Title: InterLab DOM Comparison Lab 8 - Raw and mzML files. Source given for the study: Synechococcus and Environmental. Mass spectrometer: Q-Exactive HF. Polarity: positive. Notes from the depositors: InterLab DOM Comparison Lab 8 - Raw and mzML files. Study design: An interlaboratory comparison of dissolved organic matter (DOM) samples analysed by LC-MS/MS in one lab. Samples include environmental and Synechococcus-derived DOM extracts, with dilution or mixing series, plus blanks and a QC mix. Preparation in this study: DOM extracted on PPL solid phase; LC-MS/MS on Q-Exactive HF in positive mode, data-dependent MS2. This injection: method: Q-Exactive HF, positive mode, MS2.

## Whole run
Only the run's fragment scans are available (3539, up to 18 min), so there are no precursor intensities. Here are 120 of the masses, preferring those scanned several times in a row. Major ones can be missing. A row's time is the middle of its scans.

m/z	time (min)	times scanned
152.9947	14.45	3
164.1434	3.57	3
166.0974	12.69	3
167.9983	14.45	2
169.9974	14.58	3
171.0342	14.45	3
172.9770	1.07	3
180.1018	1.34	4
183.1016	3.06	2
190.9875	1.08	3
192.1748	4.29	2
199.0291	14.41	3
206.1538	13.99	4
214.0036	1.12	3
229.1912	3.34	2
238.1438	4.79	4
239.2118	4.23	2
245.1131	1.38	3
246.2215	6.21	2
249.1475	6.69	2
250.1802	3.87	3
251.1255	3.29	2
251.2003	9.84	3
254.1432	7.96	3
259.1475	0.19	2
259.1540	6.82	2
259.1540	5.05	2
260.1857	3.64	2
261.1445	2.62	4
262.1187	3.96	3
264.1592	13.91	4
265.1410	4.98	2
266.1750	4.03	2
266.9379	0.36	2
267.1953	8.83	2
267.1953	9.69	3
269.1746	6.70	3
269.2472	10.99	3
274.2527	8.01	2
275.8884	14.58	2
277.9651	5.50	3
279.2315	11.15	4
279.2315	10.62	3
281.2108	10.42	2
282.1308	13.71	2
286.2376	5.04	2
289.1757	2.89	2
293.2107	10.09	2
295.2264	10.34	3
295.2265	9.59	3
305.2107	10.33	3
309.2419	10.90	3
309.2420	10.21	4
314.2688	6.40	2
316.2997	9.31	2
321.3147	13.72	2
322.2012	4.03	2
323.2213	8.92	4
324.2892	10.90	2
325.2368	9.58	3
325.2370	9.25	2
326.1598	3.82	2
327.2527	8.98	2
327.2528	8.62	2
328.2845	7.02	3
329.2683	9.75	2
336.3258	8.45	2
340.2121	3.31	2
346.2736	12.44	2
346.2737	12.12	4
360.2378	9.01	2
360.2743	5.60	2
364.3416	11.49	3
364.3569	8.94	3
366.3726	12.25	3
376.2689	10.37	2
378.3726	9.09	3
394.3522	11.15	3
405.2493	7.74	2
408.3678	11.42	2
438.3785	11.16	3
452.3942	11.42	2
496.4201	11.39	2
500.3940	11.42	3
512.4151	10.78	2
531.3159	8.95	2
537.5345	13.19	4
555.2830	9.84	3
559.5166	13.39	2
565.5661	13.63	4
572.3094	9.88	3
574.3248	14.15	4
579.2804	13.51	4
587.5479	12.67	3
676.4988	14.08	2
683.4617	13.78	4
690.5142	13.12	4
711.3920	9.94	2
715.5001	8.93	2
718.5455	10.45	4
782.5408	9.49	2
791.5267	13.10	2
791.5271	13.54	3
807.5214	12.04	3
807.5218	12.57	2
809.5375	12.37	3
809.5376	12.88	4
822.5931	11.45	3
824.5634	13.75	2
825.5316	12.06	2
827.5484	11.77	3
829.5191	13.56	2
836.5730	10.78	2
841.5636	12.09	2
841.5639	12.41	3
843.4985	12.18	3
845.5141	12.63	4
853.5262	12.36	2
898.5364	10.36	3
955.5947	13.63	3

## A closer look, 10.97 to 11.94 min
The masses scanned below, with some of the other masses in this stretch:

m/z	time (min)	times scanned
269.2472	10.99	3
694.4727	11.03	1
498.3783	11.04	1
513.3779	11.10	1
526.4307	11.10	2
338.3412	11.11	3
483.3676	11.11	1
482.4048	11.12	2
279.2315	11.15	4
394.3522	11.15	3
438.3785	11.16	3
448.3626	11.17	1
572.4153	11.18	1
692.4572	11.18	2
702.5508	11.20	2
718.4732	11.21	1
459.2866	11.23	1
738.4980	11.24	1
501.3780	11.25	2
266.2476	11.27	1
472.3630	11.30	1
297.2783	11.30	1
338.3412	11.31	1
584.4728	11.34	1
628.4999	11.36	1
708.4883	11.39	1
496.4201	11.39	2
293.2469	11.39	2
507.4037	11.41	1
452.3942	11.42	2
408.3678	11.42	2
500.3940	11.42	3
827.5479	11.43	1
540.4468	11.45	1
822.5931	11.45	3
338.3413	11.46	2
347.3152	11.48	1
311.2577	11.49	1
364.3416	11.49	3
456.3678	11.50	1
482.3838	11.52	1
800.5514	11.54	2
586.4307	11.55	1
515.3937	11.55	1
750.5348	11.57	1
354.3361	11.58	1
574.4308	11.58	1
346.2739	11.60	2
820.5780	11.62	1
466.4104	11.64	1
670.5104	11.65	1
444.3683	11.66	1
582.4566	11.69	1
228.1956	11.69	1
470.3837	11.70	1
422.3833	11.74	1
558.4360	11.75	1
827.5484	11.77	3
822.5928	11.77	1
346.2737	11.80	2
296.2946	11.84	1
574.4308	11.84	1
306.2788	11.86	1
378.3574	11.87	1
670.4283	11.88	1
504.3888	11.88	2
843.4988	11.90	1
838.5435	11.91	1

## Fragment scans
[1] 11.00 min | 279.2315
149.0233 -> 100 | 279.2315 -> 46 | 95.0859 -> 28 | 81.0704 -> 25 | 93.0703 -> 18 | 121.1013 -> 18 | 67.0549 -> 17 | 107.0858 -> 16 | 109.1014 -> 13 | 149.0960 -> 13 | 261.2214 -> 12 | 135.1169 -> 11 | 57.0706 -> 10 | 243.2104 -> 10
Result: Ion formula C18H31O2+; adduct and structure open. (p = 1.00).
Annotated peaks: 57.0706 C4H9+; 67.0549 C5H7+; 81.0704 C6H9+; 93.0703 C7H9+; 95.0859 C7H11+; 107.0858 C8H11+; 109.1014 C8H13+; 121.1013 C9H13+; 135.1169 C10H15+; 149.0960 C10H13O+; 243.2104 C18H27+; 261.2214 C18H29O+; 279.2315 C18H31O2+ (precursor)

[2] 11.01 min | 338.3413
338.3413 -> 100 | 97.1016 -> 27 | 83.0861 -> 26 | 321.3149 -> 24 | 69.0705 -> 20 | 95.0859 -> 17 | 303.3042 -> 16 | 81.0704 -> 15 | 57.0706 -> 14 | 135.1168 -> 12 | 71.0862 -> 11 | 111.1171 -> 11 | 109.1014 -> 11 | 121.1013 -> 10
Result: Ion C22H44NO+, likely [M+H]+ of C22H43NO; structure open. (p = 0.95). Class: Fatty Acyls.
Annotated peaks: 57.0706 C4H9+; 69.0705 C5H9+; 71.0862 C5H11+; 81.0704 C6H9+; 83.0861 C6H11+; 95.0859 C7H11+; 97.1016 C7H13+; 109.1014 C8H13+; 111.1171 C8H15+; 121.1013 C9H13+; 135.1168 C10H15+; 321.3149 C22H41O+; 338.3413 C22H44NO+ (precursor)

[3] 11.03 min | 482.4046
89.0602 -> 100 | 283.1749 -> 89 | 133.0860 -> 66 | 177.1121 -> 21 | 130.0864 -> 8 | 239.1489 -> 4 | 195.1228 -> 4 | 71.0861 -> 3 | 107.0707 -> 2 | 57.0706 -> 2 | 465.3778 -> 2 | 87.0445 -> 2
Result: Ion C25H56NO7+, likely [M+NH4]+ of C25H52O7; structure open. (p = 0.92). Class: Organooxygen compounds.
Structure candidates for C25H52O7 [M+NH4]+, most likely first: 0.28 CCCCCCCCCCCCCOCCOCCOCCOCCOCCOCCO; 0.06 CCCCCCCCCCCC(C)OCCOCCOCCOCCOCCOCCO (in silico); 0.66 other
Annotated peaks: 239.1489 C10H23O6+; 283.1749 C12H27O7+

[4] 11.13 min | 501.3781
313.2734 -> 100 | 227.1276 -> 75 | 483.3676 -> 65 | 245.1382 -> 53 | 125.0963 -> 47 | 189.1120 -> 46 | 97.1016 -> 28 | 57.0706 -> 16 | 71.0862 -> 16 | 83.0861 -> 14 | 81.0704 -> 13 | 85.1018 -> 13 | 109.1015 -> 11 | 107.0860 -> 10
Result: Tentative composition C28H53O7+.
Annotated peaks: 57.0706 C4H9+; 71.0862 C5H11+; 81.0704 C6H9+; 83.0861 C6H11+; 85.1018 C6H13+; 97.1016 C7H13+; 107.0860 C8H11+; 109.1015 C8H13+; 125.0963 C8H13O+; 189.1120 C9H17O4+; 227.1276 C12H19O4+; 245.1382 C12H21O5+; 313.2734 C19H37O3+; 483.3676 C28H51O6+

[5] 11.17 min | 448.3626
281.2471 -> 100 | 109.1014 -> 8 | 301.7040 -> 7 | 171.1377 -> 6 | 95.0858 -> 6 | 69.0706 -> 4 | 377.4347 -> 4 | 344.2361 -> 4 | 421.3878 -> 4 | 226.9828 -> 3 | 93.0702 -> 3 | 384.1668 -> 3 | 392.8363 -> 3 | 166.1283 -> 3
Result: Not annotated.

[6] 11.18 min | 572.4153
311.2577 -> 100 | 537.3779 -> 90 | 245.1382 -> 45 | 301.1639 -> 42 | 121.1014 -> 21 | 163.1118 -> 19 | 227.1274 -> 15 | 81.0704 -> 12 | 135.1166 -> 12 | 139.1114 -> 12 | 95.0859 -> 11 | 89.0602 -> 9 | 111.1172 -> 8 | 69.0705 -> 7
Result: Tentative composition C31H58NO8+.
Annotated peaks: 69.0705 C5H9+; 81.0704 C6H9+; 95.0859 C7H11+; 111.1172 C8H15+; 121.1014 C9H13+; 135.1166 C10H15+; 139.1114 C9H15O+; 163.1118 C11H15O+; 227.1274 C12H19O4+; 245.1382 C12H21O5+; 311.2577 C19H35O3+; 537.3779 C31H53O7+

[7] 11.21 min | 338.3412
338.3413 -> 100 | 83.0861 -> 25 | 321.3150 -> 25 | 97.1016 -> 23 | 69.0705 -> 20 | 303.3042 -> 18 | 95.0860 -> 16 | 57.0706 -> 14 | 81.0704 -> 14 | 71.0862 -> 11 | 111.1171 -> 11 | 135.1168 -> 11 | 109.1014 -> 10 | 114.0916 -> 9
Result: Ion C22H44NO+, likely [M+H]+ of C22H43NO; structure open. (p = 0.95). Class: Fatty Acyls.
Annotated peaks: 57.0706 C4H9+; 69.0705 C5H9+; 71.0862 C5H11+; 81.0704 C6H9+; 83.0861 C6H11+; 95.0860 C7H11+; 97.1016 C7H13+; 109.1014 C8H13+; 111.1171 C8H15+; 114.0916 C6H12NO+; 135.1168 C10H15+; 303.3042 C22H39+; 321.3150 C22H41O+; 338.3413 C22H44NO+ (precursor)

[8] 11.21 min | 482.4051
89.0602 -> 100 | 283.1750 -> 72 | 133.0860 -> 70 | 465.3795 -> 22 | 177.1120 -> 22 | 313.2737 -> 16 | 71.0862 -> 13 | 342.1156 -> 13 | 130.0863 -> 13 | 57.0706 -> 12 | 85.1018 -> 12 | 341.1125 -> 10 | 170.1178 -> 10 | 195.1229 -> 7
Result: Ion C25H56NO7+, likely [M+NH4]+ of C25H52O7; structure open. (p = 0.86). Class: Organooxygen compounds.
Structure candidates for C25H52O7 [M+NH4]+, most likely first: 0.28 CCCCCCCCCCCCCOCCOCCOCCOCCOCCOCCO; 0.06 CCCCCCCCCCCC(C)OCCOCCOCCOCCOCCOCCO (in silico); 0.66 other
Annotated peaks: 57.0706 C4H9+; 71.0862 C5H11+; 85.1018 C6H13+; 170.1178 C9H16NO2+; 195.1229 C8H19O5+; 283.1750 C12H27O7+; 465.3795 C25H53O7+

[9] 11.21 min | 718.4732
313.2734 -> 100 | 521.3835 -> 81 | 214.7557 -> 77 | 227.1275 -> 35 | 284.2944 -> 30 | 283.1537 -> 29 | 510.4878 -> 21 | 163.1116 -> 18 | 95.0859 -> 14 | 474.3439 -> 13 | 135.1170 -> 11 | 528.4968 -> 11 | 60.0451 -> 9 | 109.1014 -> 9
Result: Unassigned.

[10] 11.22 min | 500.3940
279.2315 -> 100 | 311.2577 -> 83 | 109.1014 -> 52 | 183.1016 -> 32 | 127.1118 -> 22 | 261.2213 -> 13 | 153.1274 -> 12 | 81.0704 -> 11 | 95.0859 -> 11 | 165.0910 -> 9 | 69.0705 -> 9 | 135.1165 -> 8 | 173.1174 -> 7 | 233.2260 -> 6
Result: Ion C28H54NO6+, likely [M+NH4]+ of C28H50O6; structure open. (p = 0.90).
Annotated peaks: 69.0705 C5H9+; 81.0704 C6H9+; 95.0859 C7H11+; 109.1014 C8H13+; 127.1118 C8H15O+; 135.1165 C10H15+; 153.1274 C10H17O+; 165.0910 C10H13O2+; 173.1174 C9H17O3+; 183.1016 C10H15O3+; 233.2260 C17H29+; 261.2213 C18H29O+; 279.2315 C18H31O2+; 311.2577 C19H35O3+

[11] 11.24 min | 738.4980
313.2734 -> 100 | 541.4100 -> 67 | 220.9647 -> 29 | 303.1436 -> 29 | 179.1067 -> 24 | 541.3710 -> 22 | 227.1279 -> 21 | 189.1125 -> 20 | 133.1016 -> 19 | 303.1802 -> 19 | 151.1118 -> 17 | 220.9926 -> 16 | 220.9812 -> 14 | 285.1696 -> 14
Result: Ion formula C37H72NO13+; adduct and structure open. This scan alone may not settle the call. (p = 0.92).
Annotated peaks: 133.1016 C10H13+; 151.1118 C10H15O+; 179.1067 C11H15O2+; 189.1125 C9H17O4+; 220.9812 C5H3NO9+•; 220.9926 C6H5O9+; 227.1279 C12H19O4+; 285.1696 C15H25O5+; 303.1436 C14H23O7+; 303.1802 C15H27O6+; 313.2734 C19H37O3+; 541.4100 C31H57O7+

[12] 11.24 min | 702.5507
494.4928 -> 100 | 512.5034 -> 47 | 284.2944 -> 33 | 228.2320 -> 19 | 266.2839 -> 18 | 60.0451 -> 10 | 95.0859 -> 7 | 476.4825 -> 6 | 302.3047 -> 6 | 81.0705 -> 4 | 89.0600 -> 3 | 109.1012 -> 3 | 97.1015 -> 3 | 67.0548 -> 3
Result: Ion C39H76NO9+, likely [M+H]+ of C39H75NO9; structure open. (p = 0.85). Class: Sphingolipids.
Annotated peaks: 60.0451 C2H6NO+; 81.0705 C6H9+; 95.0859 C7H11+; 228.2320 C14H30NO+; 266.2839 C18H36N+; 476.4825 C32H62NO+; 494.4928 C32H64NO2+; 512.5034 C32H66NO3+

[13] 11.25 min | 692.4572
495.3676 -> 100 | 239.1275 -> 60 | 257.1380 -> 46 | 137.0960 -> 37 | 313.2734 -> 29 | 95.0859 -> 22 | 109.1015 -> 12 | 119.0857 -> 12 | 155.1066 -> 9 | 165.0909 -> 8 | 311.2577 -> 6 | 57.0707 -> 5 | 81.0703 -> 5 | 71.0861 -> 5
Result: Ion C35H66NO12+, likely [M+NH4]+ of C35H62O12; structure open. (p = 0.79).
Annotated peaks: 57.0707 C4H9+; 71.0861 C5H11+; 81.0703 C6H9+; 95.0859 C7H11+; 109.1015 C8H13+; 119.0857 C9H11+; 137.0960 C9H13O+; 155.1066 C9H15O2+; 165.0909 C10H13O2+; 239.1275 C13H19O4+; 257.1380 C13H21O5+; 311.2577 C19H35O3+; 313.2734 C19H37O3+; 495.3676 C29H51O6+

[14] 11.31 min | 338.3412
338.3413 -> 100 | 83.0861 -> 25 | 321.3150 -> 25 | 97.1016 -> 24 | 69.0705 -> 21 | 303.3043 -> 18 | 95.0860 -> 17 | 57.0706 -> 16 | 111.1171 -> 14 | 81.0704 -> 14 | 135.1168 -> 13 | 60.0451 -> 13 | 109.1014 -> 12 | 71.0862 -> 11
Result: Ion C22H44NO+, likely [M+H]+ of C22H43NO; structure open. (p = 0.95). Class: Fatty Acyls.
Annotated peaks: 57.0706 C4H9+; 60.0451 C2H6NO+; 69.0705 C5H9+; 71.0862 C5H11+; 81.0704 C6H9+; 83.0861 C6H11+; 95.0860 C7H11+; 97.1016 C7H13+; 109.1014 C8H13+; 111.1171 C8H15+; 135.1168 C10H15+; 303.3043 C22H39+; 321.3150 C22H41O+; 338.3413 C22H44NO+ (precursor)

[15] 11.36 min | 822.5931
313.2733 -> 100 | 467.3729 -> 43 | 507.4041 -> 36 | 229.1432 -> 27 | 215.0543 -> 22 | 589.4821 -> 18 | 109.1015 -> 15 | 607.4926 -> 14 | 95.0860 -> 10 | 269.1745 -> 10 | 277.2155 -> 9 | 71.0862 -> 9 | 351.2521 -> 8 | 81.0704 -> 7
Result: Ion C43H84NO13+, likely [M+NH4]+ of C43H80O13; structure open. (p = 0.77).
Annotated peaks: 71.0862 C5H11+; 81.0704 C6H9+; 95.0860 C7H11+; 109.1015 C8H13+; 229.1432 C12H21O4+; 269.1745 C15H25O4+; 313.2733 C19H37O3+; 467.3729 C28H51O5+

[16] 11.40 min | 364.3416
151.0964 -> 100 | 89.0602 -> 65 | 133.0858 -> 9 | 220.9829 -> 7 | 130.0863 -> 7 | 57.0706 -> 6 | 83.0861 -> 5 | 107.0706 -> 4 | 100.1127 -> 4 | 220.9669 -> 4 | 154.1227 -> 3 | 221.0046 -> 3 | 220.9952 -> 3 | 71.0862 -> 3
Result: [M+NH4]+ of C20H42O4; a weak lead is 2-[2-(2-tetradecoxyethoxy)ethoxy]ethanol, CCCCCCCCCCCCCCOCCOCCOCCO or something close to it. (p = 0.57).
Annotated peaks: 57.0706 C4H9+; 83.0861 C6H11+; 151.0964 C6H15O4+

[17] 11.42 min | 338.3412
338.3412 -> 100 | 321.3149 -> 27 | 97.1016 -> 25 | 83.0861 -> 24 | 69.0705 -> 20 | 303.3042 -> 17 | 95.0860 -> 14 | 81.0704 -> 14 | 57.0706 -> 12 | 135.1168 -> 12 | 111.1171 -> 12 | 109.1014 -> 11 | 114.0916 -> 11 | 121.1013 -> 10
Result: Ion C22H44NO+, likely [M+H]+ of C22H43NO; structure open. (p = 0.96). Class: Fatty Acyls.
Annotated peaks: 57.0706 C4H9+; 69.0705 C5H9+; 81.0704 C6H9+; 83.0861 C6H11+; 95.0860 C7H11+; 97.1016 C7H13+; 109.1014 C8H13+; 111.1171 C8H15+; 114.0916 C6H12NO+; 121.1013 C9H13+; 135.1168 C10H15+; 321.3149 C22H41O+; 338.3412 C22H44NO+ (precursor)

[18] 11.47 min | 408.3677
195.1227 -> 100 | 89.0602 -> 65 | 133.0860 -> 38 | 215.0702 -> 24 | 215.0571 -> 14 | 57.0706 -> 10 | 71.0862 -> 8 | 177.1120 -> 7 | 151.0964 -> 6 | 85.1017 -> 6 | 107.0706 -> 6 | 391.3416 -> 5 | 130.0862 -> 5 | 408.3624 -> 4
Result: [M+NH4]+ of C22H46O5; a weak lead is 2-[2-[2-(2-tetradecoxyethoxy)ethoxy]ethoxy]ethanol, CCCCCCCCCCCCCCOCCOCCOCCOCCO or something close to it. (p = 0.61). Class: Organooxygen compounds.
Annotated peaks: 57.0706 C4H9+; 71.0862 C5H11+; 85.1017 C6H13+; 107.0706 C4H11O3+; 151.0964 C6H15O4+; 195.1227 C8H19O5+; 391.3416 C22H47O5+

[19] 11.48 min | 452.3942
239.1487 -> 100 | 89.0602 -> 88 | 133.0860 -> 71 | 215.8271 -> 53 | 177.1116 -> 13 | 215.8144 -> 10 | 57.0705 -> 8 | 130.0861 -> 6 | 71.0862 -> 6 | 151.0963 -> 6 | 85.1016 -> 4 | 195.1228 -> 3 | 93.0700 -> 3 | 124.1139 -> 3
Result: Likely CCCCCCCCCCCCCCOCCOCCOCCOCCOCCO or a close isomer (C24H50O6, [M+NH4]+). (p = 0.73). Class: Organooxygen compounds.
Annotated peaks: 57.0705 C4H9+; 71.0862 C5H11+; 151.0963 C6H15O4+; 239.1487 C10H23O6+

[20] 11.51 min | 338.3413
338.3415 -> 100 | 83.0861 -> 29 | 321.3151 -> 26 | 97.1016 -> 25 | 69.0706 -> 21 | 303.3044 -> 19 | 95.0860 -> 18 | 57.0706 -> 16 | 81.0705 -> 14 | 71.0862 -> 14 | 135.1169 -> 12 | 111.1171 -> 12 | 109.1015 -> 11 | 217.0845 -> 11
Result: Ion C22H44NO+, likely [M+H]+ of C22H43NO; structure open. (p = 0.95). Class: Fatty Acyls.
Annotated peaks: 57.0706 C4H9+; 69.0706 C5H9+; 71.0862 C5H11+; 81.0705 C6H9+; 83.0861 C6H11+; 95.0860 C7H11+; 97.1016 C7H13+; 109.1015 C8H13+; 111.1171 C8H15+; 135.1169 C10H15+; 303.3044 C22H39+; 321.3151 C22H41O+; 338.3415 C22H44NO+ (precursor)

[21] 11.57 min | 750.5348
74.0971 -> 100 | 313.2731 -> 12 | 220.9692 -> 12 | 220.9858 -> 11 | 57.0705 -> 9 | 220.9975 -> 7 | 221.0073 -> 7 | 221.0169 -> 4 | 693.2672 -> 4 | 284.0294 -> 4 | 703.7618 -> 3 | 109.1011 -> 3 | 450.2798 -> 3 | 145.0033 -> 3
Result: Unassigned.

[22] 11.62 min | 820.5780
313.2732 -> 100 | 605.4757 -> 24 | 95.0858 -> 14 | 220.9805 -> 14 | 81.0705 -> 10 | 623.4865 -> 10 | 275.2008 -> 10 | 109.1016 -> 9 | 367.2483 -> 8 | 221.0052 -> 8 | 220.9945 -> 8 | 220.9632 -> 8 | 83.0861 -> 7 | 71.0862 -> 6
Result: Unassigned.

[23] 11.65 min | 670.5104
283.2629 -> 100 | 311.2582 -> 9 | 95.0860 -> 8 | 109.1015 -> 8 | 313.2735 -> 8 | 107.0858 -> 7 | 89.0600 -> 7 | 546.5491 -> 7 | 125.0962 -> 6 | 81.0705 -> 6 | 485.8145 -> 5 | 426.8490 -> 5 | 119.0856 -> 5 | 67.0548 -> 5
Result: Candidate ion formulas, none certain: C34H72NO11+, score 0.15.

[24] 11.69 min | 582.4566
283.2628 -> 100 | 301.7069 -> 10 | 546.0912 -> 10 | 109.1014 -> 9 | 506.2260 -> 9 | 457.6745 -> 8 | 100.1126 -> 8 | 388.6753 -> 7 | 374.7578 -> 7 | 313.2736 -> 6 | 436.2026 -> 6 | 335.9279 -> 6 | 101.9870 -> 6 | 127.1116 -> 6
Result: [M+NH4]+ of C30H60O9; a weak lead is CCCCCCCCCCCCCCCC(=O)OCCOCCOCCOCCOCCOCCOCCO or something close to it. This scan alone may not settle the call. (p = 0.70).
Annotated peaks: 109.1014 C8H13+; 127.1116 C8H15O+; 283.2628 C18H35O2+; 313.2736 C19H37O3+

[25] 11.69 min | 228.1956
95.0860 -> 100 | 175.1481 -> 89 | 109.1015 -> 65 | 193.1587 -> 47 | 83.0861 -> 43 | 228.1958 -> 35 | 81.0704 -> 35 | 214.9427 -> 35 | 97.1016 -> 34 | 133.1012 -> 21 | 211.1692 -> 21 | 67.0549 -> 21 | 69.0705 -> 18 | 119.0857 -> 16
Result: Ion formula C13H26NO2+; adduct and structure open. (p = 1.00). Class: Fatty Acyls.
Annotated peaks: 67.0549 C5H7+; 69.0705 C5H9+; 81.0704 C6H9+; 83.0861 C6H11+; 95.0860 C7H11+; 97.1016 C7H13+; 109.1015 C8H13+; 119.0857 C9H11+; 133.1012 C10H13+; 175.1481 C13H19+; 193.1587 C13H21O+; 211.1692 C13H23O2+; 228.1958 C13H26NO2+ (precursor)

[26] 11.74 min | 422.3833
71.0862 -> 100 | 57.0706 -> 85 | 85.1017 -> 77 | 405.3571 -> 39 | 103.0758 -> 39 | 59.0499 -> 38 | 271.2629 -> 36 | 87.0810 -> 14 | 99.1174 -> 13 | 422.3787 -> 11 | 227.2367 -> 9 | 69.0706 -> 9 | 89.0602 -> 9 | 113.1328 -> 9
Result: Ion C23H52NO5+, likely [M+NH4]+ of C23H48O5; structure open. (p = 0.92). Class: Organooxygen compounds.
Annotated peaks: 57.0706 C4H9+; 59.0499 C3H7O+; 69.0706 C5H9+; 71.0862 C5H11+; 85.1017 C6H13+; 87.0810 C5H11O+; 99.1174 C7H15+; 103.0758 C5H11O2+; 113.1328 C8H17+; 227.2367 C15H31O+; 405.3571 C23H49O5+

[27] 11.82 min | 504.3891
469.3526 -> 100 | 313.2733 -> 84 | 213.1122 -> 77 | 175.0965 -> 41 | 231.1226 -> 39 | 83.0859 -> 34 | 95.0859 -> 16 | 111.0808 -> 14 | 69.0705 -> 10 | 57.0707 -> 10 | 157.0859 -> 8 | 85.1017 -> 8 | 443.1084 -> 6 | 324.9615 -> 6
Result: Ion C27H54NO7+, likely [M+NH4]+ of C27H50O7; structure open. (p = 0.97).
Annotated peaks: 57.0707 C4H9+; 69.0705 C5H9+; 83.0859 C6H11+; 85.1017 C6H13+; 95.0859 C7H11+; 111.0808 C7H11O+; 157.0859 C8H13O3+; 175.0965 C8H15O4+; 213.1122 C11H17O4+; 231.1226 C11H19O5+; 313.2733 C19H37O3+; 469.3526 C27H49O6+

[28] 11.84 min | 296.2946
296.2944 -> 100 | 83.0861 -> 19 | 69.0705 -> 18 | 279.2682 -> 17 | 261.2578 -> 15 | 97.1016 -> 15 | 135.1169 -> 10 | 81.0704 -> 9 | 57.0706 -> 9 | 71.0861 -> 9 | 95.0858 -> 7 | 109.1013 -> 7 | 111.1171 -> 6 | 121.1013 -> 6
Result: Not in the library, but it fragments like FA 22:1 amide offset by -42.0470 = -C3H6. (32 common, 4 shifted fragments) That gives C19H37NO ([M+H]+). Reads as C3H6 fewer (shorter chain).
Annotated peaks: 57.0706 C4H9+; 69.0705 C5H9+; 71.0861 C5H11+; 81.0704 C6H9+; 83.0861 C6H11+; 95.0858 C7H11+; 97.1016 C7H13+; 109.1013 C8H13+; 111.1171 C8H15+; 121.1013 C9H13+; 135.1169 C10H15+; 261.2578 C19H33+; 279.2682 C19H35O+; 296.2944 C19H38NO+ (precursor)

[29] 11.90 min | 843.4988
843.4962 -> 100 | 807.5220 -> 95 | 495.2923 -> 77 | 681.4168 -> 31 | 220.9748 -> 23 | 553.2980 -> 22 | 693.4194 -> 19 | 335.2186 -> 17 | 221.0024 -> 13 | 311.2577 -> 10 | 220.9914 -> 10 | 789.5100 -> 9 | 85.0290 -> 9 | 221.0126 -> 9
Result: Unassigned.

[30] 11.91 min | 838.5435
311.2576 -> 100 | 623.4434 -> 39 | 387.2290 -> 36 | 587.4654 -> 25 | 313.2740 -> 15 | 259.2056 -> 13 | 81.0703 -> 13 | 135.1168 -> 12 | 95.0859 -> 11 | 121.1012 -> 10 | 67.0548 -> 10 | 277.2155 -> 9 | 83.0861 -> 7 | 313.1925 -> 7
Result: Unassigned.

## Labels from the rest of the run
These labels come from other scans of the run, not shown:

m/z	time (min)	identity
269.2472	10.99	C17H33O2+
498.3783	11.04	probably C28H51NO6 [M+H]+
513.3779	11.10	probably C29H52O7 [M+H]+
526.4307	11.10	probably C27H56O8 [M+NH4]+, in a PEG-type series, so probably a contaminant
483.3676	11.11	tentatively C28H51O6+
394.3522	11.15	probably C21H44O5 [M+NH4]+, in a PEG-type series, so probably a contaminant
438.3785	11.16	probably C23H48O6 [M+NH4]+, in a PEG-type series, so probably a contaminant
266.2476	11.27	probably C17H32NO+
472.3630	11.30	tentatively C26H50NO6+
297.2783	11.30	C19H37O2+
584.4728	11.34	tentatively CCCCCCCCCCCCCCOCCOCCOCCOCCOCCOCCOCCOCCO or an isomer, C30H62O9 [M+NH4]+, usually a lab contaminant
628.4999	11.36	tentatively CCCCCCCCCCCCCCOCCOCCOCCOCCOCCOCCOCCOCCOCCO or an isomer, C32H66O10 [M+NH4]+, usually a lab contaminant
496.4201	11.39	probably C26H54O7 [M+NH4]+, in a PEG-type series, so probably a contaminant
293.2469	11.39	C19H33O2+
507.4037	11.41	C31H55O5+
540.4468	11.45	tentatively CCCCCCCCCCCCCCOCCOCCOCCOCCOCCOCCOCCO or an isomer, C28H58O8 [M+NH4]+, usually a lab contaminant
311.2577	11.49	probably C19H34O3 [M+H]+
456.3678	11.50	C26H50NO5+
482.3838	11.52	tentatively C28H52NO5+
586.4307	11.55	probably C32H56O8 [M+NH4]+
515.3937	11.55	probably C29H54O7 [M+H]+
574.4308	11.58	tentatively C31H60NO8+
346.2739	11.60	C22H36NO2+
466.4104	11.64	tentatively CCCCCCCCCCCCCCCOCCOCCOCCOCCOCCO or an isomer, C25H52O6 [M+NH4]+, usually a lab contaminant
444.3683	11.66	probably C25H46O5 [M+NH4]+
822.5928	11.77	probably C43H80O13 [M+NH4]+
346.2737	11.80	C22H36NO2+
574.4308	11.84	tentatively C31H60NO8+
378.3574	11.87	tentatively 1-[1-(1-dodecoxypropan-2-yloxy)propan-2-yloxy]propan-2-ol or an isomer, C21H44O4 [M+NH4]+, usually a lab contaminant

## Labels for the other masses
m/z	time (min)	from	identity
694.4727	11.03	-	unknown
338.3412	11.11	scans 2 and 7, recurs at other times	probably C22H43NO [M+H]+ (perhaps background, or a peak's tail)
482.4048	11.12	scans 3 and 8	probably C25H52O7 [M+NH4]+, in a PEG-type series, so probably a contaminant
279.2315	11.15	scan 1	C18H31O2+
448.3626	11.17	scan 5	unknown
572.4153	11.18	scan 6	tentatively C31H58NO8+
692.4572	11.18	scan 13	probably C35H62O12 [M+NH4]+
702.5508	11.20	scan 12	probably C39H75NO9 [M+H]+
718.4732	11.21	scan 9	unknown
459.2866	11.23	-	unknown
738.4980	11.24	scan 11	probably C37H72NO13+
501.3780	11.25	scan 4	tentatively C28H53O7+
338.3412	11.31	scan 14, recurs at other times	probably C22H43NO [M+H]+ (perhaps background, or a peak's tail)
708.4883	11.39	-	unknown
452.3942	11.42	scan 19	likely CCCCCCCCCCCCCCOCCOCCOCCOCCOCCO or an isomer, C24H50O6 [M+NH4]+, usually a lab contaminant
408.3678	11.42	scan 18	tentatively 2-[2-[2-(2-tetradecoxyethoxy)ethoxy]ethoxy]ethanol or an isomer, C22H46O5 [M+NH4]+, usually a lab contaminant
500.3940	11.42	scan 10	probably C28H50O6 [M+NH4]+
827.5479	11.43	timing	probably [M+Na]+ of the molecule that gives 822.5931 (C43H80O13)
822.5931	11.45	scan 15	probably C43H80O13 [M+NH4]+
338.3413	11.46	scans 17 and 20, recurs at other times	probably C22H43NO [M+H]+ (perhaps background, or a peak's tail)
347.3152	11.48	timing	probably [M+H]+ of the molecule that gives 364.3416 (tentatively 2-[2-(2-tetradecoxyethoxy)ethoxy]ethanol or an isomer), usually a lab contaminant
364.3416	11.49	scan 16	tentatively 2-[2-(2-tetradecoxyethoxy)ethoxy]ethanol or an isomer, C20H42O4 [M+NH4]+, usually a lab contaminant
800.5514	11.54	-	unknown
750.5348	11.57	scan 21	unknown
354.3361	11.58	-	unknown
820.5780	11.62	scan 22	unknown
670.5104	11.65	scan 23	unknown
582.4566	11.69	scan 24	tentatively CCCCCCCCCCCCCCCC(=O)OCCOCCOCCOCCOCCOCCOCCO or an isomer, C30H60O9 [M+NH4]+, usually a lab contaminant
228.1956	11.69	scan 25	C13H26NO2+
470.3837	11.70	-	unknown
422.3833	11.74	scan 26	probably C23H48O5 [M+NH4]+
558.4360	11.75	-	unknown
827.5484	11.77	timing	probably [M+Na]+ of the molecule that gives 822.5928 (C43H80O13)
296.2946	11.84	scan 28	probably C19H37NO [M+H]+
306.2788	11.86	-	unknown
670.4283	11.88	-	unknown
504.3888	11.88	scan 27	probably C27H50O7 [M+NH4]+
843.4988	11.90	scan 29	unknown
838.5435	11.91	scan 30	unknown

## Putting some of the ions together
- At 11.45 min, 2 masses probably come from one molecule, C43H80O13: 822.5931 [M+NH4]+ and 827.5479 [M+Na]+.
- At 11.49 min, 2 masses probably come from one molecule, tentatively 2-[2-(2-tetradecoxyethoxy)ethoxy]ethanol or an isomer (C20H42O4), usually a lab contaminant: 364.3416 [M+NH4]+ and 347.3152 [M+H]+.
- At 11.77 min, 2 masses probably come from one molecule, C43H80O13: 822.5928 [M+NH4]+ and 827.5484 [M+Na]+.